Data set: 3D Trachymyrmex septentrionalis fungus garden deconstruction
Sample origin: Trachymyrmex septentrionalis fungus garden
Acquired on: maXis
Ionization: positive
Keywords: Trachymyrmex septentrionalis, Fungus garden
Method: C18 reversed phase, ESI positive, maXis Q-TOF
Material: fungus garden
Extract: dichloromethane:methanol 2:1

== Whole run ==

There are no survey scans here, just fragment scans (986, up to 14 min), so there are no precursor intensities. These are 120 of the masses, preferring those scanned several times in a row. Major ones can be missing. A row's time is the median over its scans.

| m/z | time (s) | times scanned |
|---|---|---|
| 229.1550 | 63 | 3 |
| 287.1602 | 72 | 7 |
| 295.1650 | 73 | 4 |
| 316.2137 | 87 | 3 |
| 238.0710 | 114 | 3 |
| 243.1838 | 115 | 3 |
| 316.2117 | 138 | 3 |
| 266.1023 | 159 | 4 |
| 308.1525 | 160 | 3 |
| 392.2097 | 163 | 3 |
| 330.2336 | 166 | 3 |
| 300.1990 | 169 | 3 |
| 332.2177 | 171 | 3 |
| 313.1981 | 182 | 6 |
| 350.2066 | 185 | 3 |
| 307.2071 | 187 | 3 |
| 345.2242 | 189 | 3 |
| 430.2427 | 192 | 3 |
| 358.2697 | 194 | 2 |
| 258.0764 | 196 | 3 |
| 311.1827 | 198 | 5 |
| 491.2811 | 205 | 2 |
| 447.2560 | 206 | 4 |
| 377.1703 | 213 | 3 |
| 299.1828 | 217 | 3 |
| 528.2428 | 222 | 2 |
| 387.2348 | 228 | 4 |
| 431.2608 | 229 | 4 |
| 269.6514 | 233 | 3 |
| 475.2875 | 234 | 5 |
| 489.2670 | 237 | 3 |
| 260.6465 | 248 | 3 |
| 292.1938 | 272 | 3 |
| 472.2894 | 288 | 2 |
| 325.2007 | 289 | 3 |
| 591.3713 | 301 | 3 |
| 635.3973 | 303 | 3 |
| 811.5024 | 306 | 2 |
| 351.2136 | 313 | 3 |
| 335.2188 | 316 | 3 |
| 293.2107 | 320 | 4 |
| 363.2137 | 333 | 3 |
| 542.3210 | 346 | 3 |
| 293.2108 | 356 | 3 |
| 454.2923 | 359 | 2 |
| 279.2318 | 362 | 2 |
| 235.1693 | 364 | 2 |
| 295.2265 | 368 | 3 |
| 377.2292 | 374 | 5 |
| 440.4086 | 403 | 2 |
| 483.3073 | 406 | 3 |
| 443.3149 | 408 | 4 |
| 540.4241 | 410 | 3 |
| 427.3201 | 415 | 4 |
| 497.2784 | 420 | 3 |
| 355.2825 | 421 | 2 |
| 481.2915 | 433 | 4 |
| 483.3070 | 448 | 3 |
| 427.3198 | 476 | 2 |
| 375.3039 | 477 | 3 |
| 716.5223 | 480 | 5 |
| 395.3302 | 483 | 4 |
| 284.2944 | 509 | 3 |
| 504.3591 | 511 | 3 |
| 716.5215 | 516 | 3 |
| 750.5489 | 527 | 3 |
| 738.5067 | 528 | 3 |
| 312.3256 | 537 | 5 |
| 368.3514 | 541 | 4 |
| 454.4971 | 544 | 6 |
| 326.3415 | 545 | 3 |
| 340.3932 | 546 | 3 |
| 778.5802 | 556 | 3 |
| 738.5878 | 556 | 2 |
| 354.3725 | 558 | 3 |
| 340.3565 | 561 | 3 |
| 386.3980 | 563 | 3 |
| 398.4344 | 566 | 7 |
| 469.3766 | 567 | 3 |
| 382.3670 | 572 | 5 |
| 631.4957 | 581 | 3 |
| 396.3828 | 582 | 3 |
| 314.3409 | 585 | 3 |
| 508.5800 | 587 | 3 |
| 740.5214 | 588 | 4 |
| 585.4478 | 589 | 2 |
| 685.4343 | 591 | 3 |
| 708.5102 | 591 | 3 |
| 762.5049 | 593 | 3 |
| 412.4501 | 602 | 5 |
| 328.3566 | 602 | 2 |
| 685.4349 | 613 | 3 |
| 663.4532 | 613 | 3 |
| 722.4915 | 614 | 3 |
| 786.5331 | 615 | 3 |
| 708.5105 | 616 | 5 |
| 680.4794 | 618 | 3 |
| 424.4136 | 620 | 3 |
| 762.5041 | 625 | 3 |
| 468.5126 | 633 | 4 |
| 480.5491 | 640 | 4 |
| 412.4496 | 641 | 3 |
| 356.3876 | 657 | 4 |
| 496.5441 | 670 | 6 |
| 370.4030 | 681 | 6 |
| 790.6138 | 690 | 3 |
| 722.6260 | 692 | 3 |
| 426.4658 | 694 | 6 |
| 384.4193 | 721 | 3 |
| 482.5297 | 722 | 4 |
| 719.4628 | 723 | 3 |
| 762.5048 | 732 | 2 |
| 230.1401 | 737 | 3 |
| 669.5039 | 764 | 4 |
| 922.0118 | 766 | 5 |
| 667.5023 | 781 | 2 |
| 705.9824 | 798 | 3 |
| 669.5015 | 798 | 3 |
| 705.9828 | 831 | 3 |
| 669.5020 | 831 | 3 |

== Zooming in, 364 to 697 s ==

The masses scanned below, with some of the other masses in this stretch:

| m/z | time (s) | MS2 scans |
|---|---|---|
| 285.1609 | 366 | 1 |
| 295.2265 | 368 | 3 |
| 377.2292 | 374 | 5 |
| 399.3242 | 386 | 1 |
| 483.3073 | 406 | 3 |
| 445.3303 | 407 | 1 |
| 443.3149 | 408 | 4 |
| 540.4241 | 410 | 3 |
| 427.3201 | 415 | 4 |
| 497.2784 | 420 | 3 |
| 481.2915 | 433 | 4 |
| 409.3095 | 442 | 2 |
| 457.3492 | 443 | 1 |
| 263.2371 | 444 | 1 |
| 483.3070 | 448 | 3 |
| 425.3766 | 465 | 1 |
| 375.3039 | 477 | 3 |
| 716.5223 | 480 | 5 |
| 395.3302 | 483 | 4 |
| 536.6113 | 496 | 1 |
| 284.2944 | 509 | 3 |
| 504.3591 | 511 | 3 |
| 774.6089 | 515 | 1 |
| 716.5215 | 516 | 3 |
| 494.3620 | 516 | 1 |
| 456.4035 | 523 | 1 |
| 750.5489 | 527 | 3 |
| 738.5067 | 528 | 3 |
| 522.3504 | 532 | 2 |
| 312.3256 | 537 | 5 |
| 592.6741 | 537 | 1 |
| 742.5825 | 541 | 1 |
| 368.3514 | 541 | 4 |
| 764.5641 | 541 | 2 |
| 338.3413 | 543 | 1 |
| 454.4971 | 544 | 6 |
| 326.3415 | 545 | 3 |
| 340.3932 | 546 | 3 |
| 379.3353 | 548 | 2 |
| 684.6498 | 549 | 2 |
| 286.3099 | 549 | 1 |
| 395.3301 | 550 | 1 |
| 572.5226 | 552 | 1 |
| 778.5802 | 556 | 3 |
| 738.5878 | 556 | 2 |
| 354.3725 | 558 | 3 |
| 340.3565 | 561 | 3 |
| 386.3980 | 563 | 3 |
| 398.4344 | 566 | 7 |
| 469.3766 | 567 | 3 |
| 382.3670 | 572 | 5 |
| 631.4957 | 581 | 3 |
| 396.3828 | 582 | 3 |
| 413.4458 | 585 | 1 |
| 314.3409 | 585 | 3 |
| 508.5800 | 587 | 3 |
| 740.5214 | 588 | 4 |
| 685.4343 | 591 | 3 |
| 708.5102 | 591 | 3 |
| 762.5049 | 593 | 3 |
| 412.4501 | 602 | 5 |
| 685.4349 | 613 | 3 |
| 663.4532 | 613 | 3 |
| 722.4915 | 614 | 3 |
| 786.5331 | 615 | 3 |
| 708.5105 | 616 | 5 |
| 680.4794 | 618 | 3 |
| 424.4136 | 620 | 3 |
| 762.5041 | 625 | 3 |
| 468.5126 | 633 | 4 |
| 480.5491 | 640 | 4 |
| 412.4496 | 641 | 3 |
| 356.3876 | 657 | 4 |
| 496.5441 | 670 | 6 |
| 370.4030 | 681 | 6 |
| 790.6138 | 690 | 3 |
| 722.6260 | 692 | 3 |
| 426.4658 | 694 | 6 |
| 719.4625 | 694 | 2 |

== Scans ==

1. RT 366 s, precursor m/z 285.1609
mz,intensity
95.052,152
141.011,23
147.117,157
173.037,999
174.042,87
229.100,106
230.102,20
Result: Likely formula C15H25O3P ([M+H]+, ion C15H26O3P+). Class: Benzene and substituted derivatives.
Annotated peaks:
- 147.117 C11H15+ (C4H11O3P lost)
- 173.037 C7H10O3P+ (C8H16 lost)
- 229.100 C11H18O3P+ (C4H8 lost)

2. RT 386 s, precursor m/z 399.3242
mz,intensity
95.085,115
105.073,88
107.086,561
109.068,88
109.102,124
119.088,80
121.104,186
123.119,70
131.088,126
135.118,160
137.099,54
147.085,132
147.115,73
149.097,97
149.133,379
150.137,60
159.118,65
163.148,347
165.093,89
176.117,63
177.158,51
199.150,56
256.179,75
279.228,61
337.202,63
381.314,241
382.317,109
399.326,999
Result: Composition C27H43O2+; not identified further.
Possible structures (probability):
- Secalciferol, C=C1CCC(O)CC1=CC=C1CCCC2(C)C1CCC2C(C)CCC(O)C(C)(C)O as [M+H-H2O]+ (14%)
- CC1=C(CCC(C)C)OCC23CCC4C(CC=C5CC(O)CCC54C)C2CCC13 as [M+H]+ (4%)
- something else (82%)
Annotated peaks:
- 95.085 C7H11+
- 107.086 C8H11+
- 109.102 C8H13+
- 135.118 C10H15+
- 149.097 C10H13O+
- 149.133 C11H17+
- 159.118 C12H15+
- 163.148 C12H19+
- 165.093 C10H13O2+
- 199.150 C15H19+
- 381.314 C27H41O+ (H2O lost)
- 399.326 C27H43O2+ precursor

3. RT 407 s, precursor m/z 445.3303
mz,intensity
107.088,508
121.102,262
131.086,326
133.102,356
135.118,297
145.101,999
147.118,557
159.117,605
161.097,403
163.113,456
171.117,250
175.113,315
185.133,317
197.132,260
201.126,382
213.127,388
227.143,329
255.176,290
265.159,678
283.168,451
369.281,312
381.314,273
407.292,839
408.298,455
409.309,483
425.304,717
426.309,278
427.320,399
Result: Composition C28H45O4+; not identified further.
Annotated peaks:
- 121.102 C9H13+
- 131.086 C10H11+
- 133.102 C10H13+
- 135.118 C10H15+
- 145.101 C11H13+
- 159.117 C12H15+
- 161.097 C11H13O+
- 163.113 C11H15O+
- 171.117 C13H15+
- 175.113 C12H15O+
- 185.133 C14H17+
- 213.127 C15H17O+
- 227.143 C16H19O+
- 255.176 C18H23O+ (C10H22O3 lost)
- 369.281 C25H37O2+ (C3H8O2 lost)
- 409.309 C28H41O2+ (2 H2O lost)
- 427.320 C28H43O3+ (H2O lost)

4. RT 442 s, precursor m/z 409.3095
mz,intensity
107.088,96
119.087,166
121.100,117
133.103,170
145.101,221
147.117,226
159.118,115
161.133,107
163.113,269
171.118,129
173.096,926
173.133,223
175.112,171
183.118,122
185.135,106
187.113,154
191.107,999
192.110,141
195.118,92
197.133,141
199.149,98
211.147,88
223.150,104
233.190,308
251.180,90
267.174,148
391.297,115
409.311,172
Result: Tentative composition C28H41O2+.
Annotated peaks:
- 145.101 C11H13+
- 147.117 C11H15+
- 159.118 C12H15+
- 161.133 C12H17+
- 163.113 C11H15O+
- 171.118 C13H15+
- 173.096 C12H13O+
- 173.133 C13H17+
- 175.112 C12H15O+
- 183.118 C14H15+
- 187.113 C13H15O+
- 191.107 C12H15O2+
- 195.118 C15H15+
- 197.133 C15H17+
- 199.149 C15H19+
- 223.150 C17H19+ (C11H22O2 lost)
- 233.190 C16H25O+ (C12H16O lost)
- 251.180 C19H23+ (C9H18O2 lost)
- 267.174 C19H23O+ (C9H18O lost)
- 409.311 C28H41O2+ precursor

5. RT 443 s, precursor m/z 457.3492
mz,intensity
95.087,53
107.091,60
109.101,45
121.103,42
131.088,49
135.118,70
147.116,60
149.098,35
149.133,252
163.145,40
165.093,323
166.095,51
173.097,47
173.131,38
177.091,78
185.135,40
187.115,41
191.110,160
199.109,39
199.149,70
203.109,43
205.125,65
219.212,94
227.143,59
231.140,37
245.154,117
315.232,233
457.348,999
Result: By mass alone: 165.093 C10H13O2+, 149.133 C11H17+, 135.118 C10H15+, 109.101 C8H13+.

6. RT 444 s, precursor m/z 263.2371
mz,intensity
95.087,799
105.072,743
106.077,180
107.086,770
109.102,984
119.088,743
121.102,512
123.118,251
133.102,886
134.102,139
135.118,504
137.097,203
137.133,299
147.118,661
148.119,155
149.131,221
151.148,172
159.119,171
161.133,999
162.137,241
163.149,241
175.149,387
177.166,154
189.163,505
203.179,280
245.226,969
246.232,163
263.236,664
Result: Composition C18H31O+; not identified further. Class: Fatty Acyls.
Annotated peaks:
- 107.086 C8H11+ (C10H20O lost)
- 109.102 C8H13+ (C10H18O lost)
- 121.102 C9H13+ (C9H18O lost)
- 123.118 C9H15+ (C9H16O lost)
- 133.102 C10H13+ (C8H18O lost)
- 135.118 C10H15+ (C8H16O lost)
- 137.097 C9H13O+ (C9H18 lost)
- 137.133 C10H17+ (C8H14O lost)
- 147.118 C11H15+ (C7H16O lost)
- 151.148 C11H19+ (C7H12O lost)
- 161.133 C12H17+ (C6H14O lost)
- 163.149 C12H19+ (C6H12O lost)
- 175.149 C13H19+ (C5H12O lost)
- 203.179 C15H23+ (C3H8O lost)
- 245.226 C18H29+ (H2O lost)
- 263.236 C18H31O+ precursor

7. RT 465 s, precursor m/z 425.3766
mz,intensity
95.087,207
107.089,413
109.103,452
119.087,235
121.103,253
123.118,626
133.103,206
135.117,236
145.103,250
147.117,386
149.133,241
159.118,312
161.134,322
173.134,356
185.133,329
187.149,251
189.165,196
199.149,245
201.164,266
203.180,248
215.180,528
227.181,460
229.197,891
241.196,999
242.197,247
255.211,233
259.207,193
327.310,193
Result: Composition C30H49O+; not identified further. Class: Prenol lipids.
Annotated peaks:
- 95.087 C7H11+
- 109.103 C8H13+
- 119.087 C9H11+
- 123.118 C9H15+
- 133.103 C10H13+
- 135.117 C10H15+
- 147.117 C11H15+
- 149.133 C11H17+
- 159.118 C12H15+
- 161.134 C12H17+
- 173.134 C13H17+
- 185.133 C14H17+
- 187.149 C14H19+
- 189.165 C14H21+
- 199.149 C15H19+
- 201.164 C15H21+
- 203.180 C15H23+
- 215.180 C16H23+
- 227.181 C17H23+ (C13H26O lost)
- 229.197 C17H25+ (C13H24O lost)
- 241.196 C18H25+ (C12H24O lost)
- 255.211 C19H27+ (C11H22O lost)
- 259.207 C18H27O+ (C12H22 lost)

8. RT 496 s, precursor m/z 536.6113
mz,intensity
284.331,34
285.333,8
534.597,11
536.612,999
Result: Composition C37H78N+; not identified further. Class: Organonitrogen compounds.
Possible structures (probability):
- N-methyl-N-octadecyloctadecan-1-amine, CCCCCCCCCCCCCCCCCCN(C)CCCCCCCCCCCCCCCCCC as [M+H]+ (37%)
- heptadecyl-dimethyl-octadecylazanium, CCCCCCCCCCCCCCCCCC[N+](C)(C)CCCCCCCCCCCCCCCCC as [M]+ (19%)
- something else (44%)
Annotated peaks:
- 284.331 C19H42N+
- 536.612 C37H78N+ precursor

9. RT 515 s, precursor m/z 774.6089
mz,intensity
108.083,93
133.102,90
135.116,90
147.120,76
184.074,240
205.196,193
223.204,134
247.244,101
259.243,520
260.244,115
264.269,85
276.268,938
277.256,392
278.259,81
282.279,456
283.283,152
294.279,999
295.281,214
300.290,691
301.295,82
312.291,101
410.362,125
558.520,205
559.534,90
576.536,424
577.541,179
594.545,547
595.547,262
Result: Probably HexCer 37:1;O4, C43H83NO10, as [M+H]+.
Annotated peaks:
- 133.102 C10H13+
- 205.196 C15H25+
- 247.244 C18H31+
- 259.243 C19H31+
- 264.269 C18H34N+
- 276.268 C19H34N+
- 282.279 C18H36NO+
- 294.279 C19H36NO+
- 300.290 C18H38NO2+
- 312.291 C19H38NO2+
- 410.362 C25H48NO3+
- 576.536 C37H70NO3+ (C6H14O7 lost)
- 594.545 C37H72NO4+ (C6H12O6 lost)

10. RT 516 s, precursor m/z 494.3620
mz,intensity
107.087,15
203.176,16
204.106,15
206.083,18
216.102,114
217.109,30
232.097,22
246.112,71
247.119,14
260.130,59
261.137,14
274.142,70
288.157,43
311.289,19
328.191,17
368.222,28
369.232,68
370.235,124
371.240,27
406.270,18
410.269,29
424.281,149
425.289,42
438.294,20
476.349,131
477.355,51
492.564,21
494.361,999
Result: Tentative formulas, best first: C25H53NO6P+, score 0.58. Top candidate: [M+H]+ of C25H52NO6P. Assuming C25H53NO6P+: peaks explained: 476.349 C25H51NO5P+, 424.281 C20H43NO6P+, 410.269 C19H41NO6P+, 370.235 C16H37NO6P+, 368.222 C16H35NO6P+, 328.191 C13H31NO6P+, 288.157 C10H27NO6P+, 274.142 C9H25NO6P+, 107.087 C8H11+.

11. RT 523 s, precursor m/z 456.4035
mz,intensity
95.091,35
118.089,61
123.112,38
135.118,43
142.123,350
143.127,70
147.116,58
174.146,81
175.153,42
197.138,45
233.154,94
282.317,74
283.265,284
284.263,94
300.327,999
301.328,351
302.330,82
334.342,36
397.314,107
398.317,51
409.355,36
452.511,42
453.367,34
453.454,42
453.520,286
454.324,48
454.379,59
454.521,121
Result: Tentative composition C27H54NO4+. A better scan would help confirm this.
Annotated peaks:
- 135.118 C10H15+
- 142.123 C8H16NO+
- 233.154 C15H21O2+
- 282.317 C19H40N+ (C8H14O4 lost)
- 283.265 C18H35O2+ (C9H19NO2 lost)
- 300.327 C19H42NO+ (C8H12O3 lost)

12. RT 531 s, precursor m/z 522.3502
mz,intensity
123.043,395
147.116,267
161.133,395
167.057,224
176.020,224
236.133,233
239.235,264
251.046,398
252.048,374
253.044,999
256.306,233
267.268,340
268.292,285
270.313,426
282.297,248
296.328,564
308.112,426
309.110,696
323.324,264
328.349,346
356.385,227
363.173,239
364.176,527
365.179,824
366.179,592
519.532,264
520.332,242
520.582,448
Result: By mass alone: 161.133 C12H17+.

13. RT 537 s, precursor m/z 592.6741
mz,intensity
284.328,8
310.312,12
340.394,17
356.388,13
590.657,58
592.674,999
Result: Composition C41H86N+; not identified further. A better scan would help confirm this.

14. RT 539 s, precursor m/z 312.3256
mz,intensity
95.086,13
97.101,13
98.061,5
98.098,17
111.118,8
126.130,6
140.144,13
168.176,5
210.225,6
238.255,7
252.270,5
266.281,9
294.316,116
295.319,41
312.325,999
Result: Likely formula C20H41NO ([M+H]+, ion C20H42NO+).
Annotated peaks:
- 95.086 C7H11+
- 97.101 C7H13+
- 98.098 C6H12N+
- 111.118 C8H15+
- 140.144 C9H18N+ (C11H24O lost)
- 168.176 C11H22N+ (C9H20O lost)
- 238.255 C16H32N+ (C4H10O lost)
- 252.270 C17H34N+ (C3H8O lost)
- 294.316 C20H40N+ (H2O lost)
- 312.325 C20H42NO+ precursor

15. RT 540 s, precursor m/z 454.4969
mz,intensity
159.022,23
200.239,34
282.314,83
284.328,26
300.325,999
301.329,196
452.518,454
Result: Tentative composition C30H64NO+.
Annotated peaks:
- 300.325 C19H42NO+ (C11H22 lost)

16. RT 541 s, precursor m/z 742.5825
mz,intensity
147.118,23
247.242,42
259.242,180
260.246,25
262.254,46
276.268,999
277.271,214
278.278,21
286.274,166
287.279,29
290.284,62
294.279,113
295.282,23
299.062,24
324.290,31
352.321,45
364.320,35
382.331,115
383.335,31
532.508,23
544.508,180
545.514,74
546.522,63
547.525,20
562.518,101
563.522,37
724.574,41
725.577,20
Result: Lipid HexCer 36:2;O3 (C42H79NO9, [M+H]+); chains and positions are not fixed.
Annotated peaks:
- 247.242 C18H31+
- 259.242 C19H31+
- 262.254 C18H32N+
- 276.268 C19H34N+
- 286.274 C17H36NO2+
- 290.284 C20H36N+
- 294.279 C19H36NO+
- 352.321 C22H42NO2+
- 382.331 C23H44NO3+
- 562.518 C36H68NO3+ (C6H12O6 lost)
- 724.574 C42H78NO8+ (H2O lost)

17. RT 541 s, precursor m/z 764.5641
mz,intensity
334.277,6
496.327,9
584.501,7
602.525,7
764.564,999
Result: Comes out with scan 16, and the two masses fit one molecule, C42H79NO9, as [M+H]+ there and [M+Na]+ here. Probably HexCer 36:2;O3, C42H79NO9, as [M+Na]+. A better scan would help confirm this.
Annotated peaks:
- 334.277 C21H36NO2+
- 584.501 C36H67NNaO3+ (C6H12O6 lost)
- 764.564 C42H79NNaO9+ precursor

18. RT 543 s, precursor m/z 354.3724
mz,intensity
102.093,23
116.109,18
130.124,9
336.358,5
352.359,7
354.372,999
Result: Tentative composition C23H48NO+. A better scan would help confirm this.

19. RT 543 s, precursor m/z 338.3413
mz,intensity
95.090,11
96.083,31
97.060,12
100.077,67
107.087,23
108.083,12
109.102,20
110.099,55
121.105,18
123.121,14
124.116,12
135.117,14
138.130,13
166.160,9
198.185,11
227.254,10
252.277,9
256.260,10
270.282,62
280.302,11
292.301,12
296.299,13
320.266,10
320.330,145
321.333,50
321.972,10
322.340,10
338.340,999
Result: Composition C22H44NO+; not identified further. A better scan would help confirm this.
Annotated peaks:
- 100.077 C5H10NO+
- 109.102 C8H13+
- 135.117 C10H15+
- 166.160 C11H20N+ (C11H24O lost)
- 198.185 C12H24NO+ (C10H20 lost)
- 270.282 C17H36NO+ (C5H8 lost)
- 280.302 C19H38N+ (C3H6O lost)
- 292.301 C20H38N+ (C2H6O lost)
- 320.330 C22H42N+ (H2O lost)
- 338.340 C22H44NO+ precursor

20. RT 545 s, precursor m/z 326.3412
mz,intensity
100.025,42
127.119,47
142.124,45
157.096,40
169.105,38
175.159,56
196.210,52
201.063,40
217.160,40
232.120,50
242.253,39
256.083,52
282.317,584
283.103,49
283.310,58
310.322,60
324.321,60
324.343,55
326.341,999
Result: Tentative composition C21H44NO+.
Annotated peaks:
- 142.124 C8H16NO+ (C13H28 lost)
- 282.317 C19H40N+ (C2H4O lost)
- 326.341 C21H44NO+ precursor

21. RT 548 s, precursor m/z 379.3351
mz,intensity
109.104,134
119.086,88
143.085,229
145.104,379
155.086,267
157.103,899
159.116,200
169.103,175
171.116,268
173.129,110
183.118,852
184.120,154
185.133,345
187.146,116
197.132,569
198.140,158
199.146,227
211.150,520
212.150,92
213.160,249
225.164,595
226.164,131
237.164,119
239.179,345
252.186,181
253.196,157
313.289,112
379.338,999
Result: Likely formula C28H46O2 ([M+H-2H2O]+, ion C28H43+). Class: Steroids and steroid derivatives.
Annotated peaks:
- 119.086 C9H11+
- 155.086 C12H11+
- 169.103 C13H13+
- 183.118 C14H15+ (C14H28 lost)
- 185.133 C14H17+ (C14H26 lost)
- 197.132 C15H17+ (C13H26 lost)
- 198.140 C15H18+•
- 211.150 C16H19+ (C12H24 lost)
- 225.164 C17H21+ (C11H22 lost)
- 237.164 C18H21+ (C10H22 lost)
- 239.179 C18H23+ (C10H20 lost)
- 253.196 C19H25+ (C9H18 lost)
- 313.289 C23H37+ (C5H6 lost)
- 379.338 C28H43+ precursor

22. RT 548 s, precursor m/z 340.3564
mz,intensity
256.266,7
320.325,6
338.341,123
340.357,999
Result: Composition C22H46NO+; not identified further.

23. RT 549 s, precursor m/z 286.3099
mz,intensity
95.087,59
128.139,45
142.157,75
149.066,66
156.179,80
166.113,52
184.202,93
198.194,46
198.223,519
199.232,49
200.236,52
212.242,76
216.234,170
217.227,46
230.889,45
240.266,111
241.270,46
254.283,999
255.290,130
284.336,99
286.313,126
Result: Composition C18H40NO+; not identified further. A better scan would help confirm this.

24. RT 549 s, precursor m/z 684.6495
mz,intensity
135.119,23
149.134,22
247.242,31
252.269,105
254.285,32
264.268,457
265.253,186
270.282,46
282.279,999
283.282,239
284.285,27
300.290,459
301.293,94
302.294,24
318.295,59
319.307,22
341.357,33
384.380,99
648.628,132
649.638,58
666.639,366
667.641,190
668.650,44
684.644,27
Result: A weak lead: Cer 42:0;O4, C42H85NO5, [M+H]+.
Annotated peaks:
- 252.269 C17H34N+
- 264.268 C18H34N+
- 265.253 C18H33O+
- 270.282 C17H36NO+
- 282.279 C18H36NO+
- 300.290 C18H38NO2+
- 648.628 C42H82NO3+ (2 H2O lost)
- 666.639 C42H84NO4+ (H2O lost)

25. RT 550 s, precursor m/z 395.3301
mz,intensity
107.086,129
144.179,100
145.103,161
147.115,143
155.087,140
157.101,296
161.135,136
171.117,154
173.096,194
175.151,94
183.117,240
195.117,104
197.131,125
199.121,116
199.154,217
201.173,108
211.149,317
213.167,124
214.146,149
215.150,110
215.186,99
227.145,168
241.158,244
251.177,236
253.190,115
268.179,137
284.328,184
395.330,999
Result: Tentative composition C28H43O+.

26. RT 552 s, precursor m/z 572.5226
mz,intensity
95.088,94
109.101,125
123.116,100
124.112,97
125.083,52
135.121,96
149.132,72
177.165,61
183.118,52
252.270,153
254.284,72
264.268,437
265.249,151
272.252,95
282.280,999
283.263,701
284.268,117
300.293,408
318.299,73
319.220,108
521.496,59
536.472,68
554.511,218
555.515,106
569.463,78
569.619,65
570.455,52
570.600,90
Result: A weak lead: Cer 34:0;O4, C34H69NO5, [M+H]+.
Annotated peaks:
- 109.101 C8H13+
- 124.112 C8H14N+
- 149.132 C11H17+
- 177.165 C13H21+
- 183.118 C14H15+
- 252.270 C17H34N+
- 254.284 C17H36N+
- 264.268 C18H34N+
- 282.280 C18H36NO+
- 283.263 C18H35O2+
- 300.293 C18H38NO2+

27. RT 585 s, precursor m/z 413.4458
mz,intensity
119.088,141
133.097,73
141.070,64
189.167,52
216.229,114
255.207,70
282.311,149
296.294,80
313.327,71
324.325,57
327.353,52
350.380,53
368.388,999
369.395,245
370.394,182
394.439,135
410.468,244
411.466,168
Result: Losses from the precursor: C2H7N to 368.388. By mass alone: 141.070 C11H9+, 133.097 C5H13N2O2+. Tentative formulas, best first: C26H57N2O+, score 0.11.

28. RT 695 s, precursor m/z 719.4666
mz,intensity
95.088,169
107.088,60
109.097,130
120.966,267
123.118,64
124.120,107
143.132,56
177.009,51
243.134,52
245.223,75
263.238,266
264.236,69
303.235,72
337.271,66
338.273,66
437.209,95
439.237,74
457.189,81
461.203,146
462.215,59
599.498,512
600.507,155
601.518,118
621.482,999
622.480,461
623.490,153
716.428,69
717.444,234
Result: Tentative composition C41H68O8P+.

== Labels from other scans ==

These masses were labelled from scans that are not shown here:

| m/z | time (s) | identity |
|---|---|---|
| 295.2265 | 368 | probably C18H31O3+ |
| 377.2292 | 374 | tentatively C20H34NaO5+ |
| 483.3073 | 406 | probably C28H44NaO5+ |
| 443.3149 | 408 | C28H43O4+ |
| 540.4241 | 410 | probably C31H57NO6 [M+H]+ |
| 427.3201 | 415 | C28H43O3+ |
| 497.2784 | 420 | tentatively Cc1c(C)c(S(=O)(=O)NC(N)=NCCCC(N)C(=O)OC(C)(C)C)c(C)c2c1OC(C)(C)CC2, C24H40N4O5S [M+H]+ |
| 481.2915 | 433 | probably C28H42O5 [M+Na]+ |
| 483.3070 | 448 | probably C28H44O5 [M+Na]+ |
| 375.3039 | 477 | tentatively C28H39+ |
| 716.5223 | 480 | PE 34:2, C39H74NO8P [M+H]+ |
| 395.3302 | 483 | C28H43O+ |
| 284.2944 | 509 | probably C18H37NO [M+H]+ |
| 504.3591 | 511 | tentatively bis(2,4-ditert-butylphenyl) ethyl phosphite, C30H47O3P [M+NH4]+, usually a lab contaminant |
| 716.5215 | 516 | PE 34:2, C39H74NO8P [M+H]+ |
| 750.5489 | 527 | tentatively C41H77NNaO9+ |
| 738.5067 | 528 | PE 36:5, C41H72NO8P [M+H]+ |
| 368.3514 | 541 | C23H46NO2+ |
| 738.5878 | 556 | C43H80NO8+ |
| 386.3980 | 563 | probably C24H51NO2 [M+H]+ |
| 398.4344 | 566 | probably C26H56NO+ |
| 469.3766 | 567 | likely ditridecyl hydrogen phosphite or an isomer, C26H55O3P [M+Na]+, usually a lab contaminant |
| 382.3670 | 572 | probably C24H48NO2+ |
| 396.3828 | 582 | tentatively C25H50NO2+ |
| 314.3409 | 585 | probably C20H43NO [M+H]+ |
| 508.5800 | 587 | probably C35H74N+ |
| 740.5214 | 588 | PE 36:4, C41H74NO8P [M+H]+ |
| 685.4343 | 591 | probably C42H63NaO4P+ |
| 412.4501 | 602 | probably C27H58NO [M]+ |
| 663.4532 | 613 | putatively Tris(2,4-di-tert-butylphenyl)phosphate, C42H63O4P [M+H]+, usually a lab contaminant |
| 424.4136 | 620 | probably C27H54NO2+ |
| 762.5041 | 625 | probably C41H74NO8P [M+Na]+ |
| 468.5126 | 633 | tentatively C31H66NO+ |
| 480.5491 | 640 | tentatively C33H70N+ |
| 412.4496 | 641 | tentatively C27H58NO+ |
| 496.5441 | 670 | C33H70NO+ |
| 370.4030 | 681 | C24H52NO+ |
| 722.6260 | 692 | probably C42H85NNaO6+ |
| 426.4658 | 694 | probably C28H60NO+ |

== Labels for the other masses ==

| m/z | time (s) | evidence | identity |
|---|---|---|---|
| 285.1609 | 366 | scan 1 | probably C15H25O3P [M+H]+ |
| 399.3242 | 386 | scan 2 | C27H43O2+ |
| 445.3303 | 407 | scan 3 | C28H45O4+ |
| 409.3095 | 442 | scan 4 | tentatively C28H41O2+ |
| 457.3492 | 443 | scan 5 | unknown |
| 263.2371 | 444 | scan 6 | C18H31O+ |
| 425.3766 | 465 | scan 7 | C30H49O+ |
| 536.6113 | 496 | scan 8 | C37H78N+ |
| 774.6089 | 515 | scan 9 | likely HexCer 37:1;O4, C43H83NO10 [M+H]+ |
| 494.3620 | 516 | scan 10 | unknown |
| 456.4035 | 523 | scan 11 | tentatively C27H54NO4+ |
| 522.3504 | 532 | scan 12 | unknown |
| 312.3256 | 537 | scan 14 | probably C20H41NO [M+H]+ |
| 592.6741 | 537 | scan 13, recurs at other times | probably C41H86N+ (perhaps background, or a peak's tail) |
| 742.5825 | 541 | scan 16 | HexCer 36:2;O3, C42H79NO9 [M+H]+ |
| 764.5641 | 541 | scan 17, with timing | probably [M+Na]+ of the molecule that gives 742.5825 (HexCer 36:2;O3) |
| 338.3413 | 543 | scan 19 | probably C22H44NO+ |
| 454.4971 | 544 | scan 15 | tentatively C30H64NO+ |
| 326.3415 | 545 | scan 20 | tentatively C21H44NO+ |
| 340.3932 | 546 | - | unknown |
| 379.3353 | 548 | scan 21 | probably C28H46O2 [M+H-2H2O]+ |
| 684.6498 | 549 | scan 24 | tentatively Cer 42:0;O4, C42H85NO5 [M+H]+ |
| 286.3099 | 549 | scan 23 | probably C18H40NO+ |
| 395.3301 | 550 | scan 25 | tentatively C28H43O+ |
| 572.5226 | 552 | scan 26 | tentatively Cer 34:0;O4, C34H69NO5 [M+H]+ |
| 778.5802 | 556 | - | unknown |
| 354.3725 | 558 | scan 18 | tentatively C23H48NO+ |
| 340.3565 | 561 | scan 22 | probably C22H46NO+ |
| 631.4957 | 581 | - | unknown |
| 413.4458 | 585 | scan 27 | unknown |
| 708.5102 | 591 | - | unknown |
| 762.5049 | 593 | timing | probably [M+Na]+ of the molecule that gives 740.5214 (PE 36:4) |
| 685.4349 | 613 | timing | probably [M+Na]+ of the molecule that gives 663.4532 (putatively Tris(2,4-di-tert-butylphenyl)phosphate), usually a lab contaminant |
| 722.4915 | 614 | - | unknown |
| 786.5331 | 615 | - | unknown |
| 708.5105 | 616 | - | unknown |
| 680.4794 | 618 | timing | probably [M+NH4]+ of the molecule that gives 663.4532 (putatively Tris(2,4-di-tert-butylphenyl)phosphate), usually a lab contaminant |
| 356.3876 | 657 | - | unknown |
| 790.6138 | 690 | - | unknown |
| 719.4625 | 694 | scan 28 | tentatively C41H68O8P+ |

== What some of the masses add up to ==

- At 541 s, 2 masses probably come from one molecule, HexCer 36:2;O3 (C42H79NO9): 742.5825 [M+H]+ and 764.5641 [M+Na]+.
- At 588 s, 2 masses probably come from one molecule, PE 36:4 (C41H74NO8P): 740.5214 [M+H]+ and 762.5049 [M+Na]+.
- At 613 s, 3 masses probably come from one molecule, putatively Tris(2,4-di-tert-butylphenyl)phosphate (C42H63O4P), usually a lab contaminant: 663.4532 [M+H]+, 685.4349 [M+Na]+ and 680.4794 [M+NH4]+.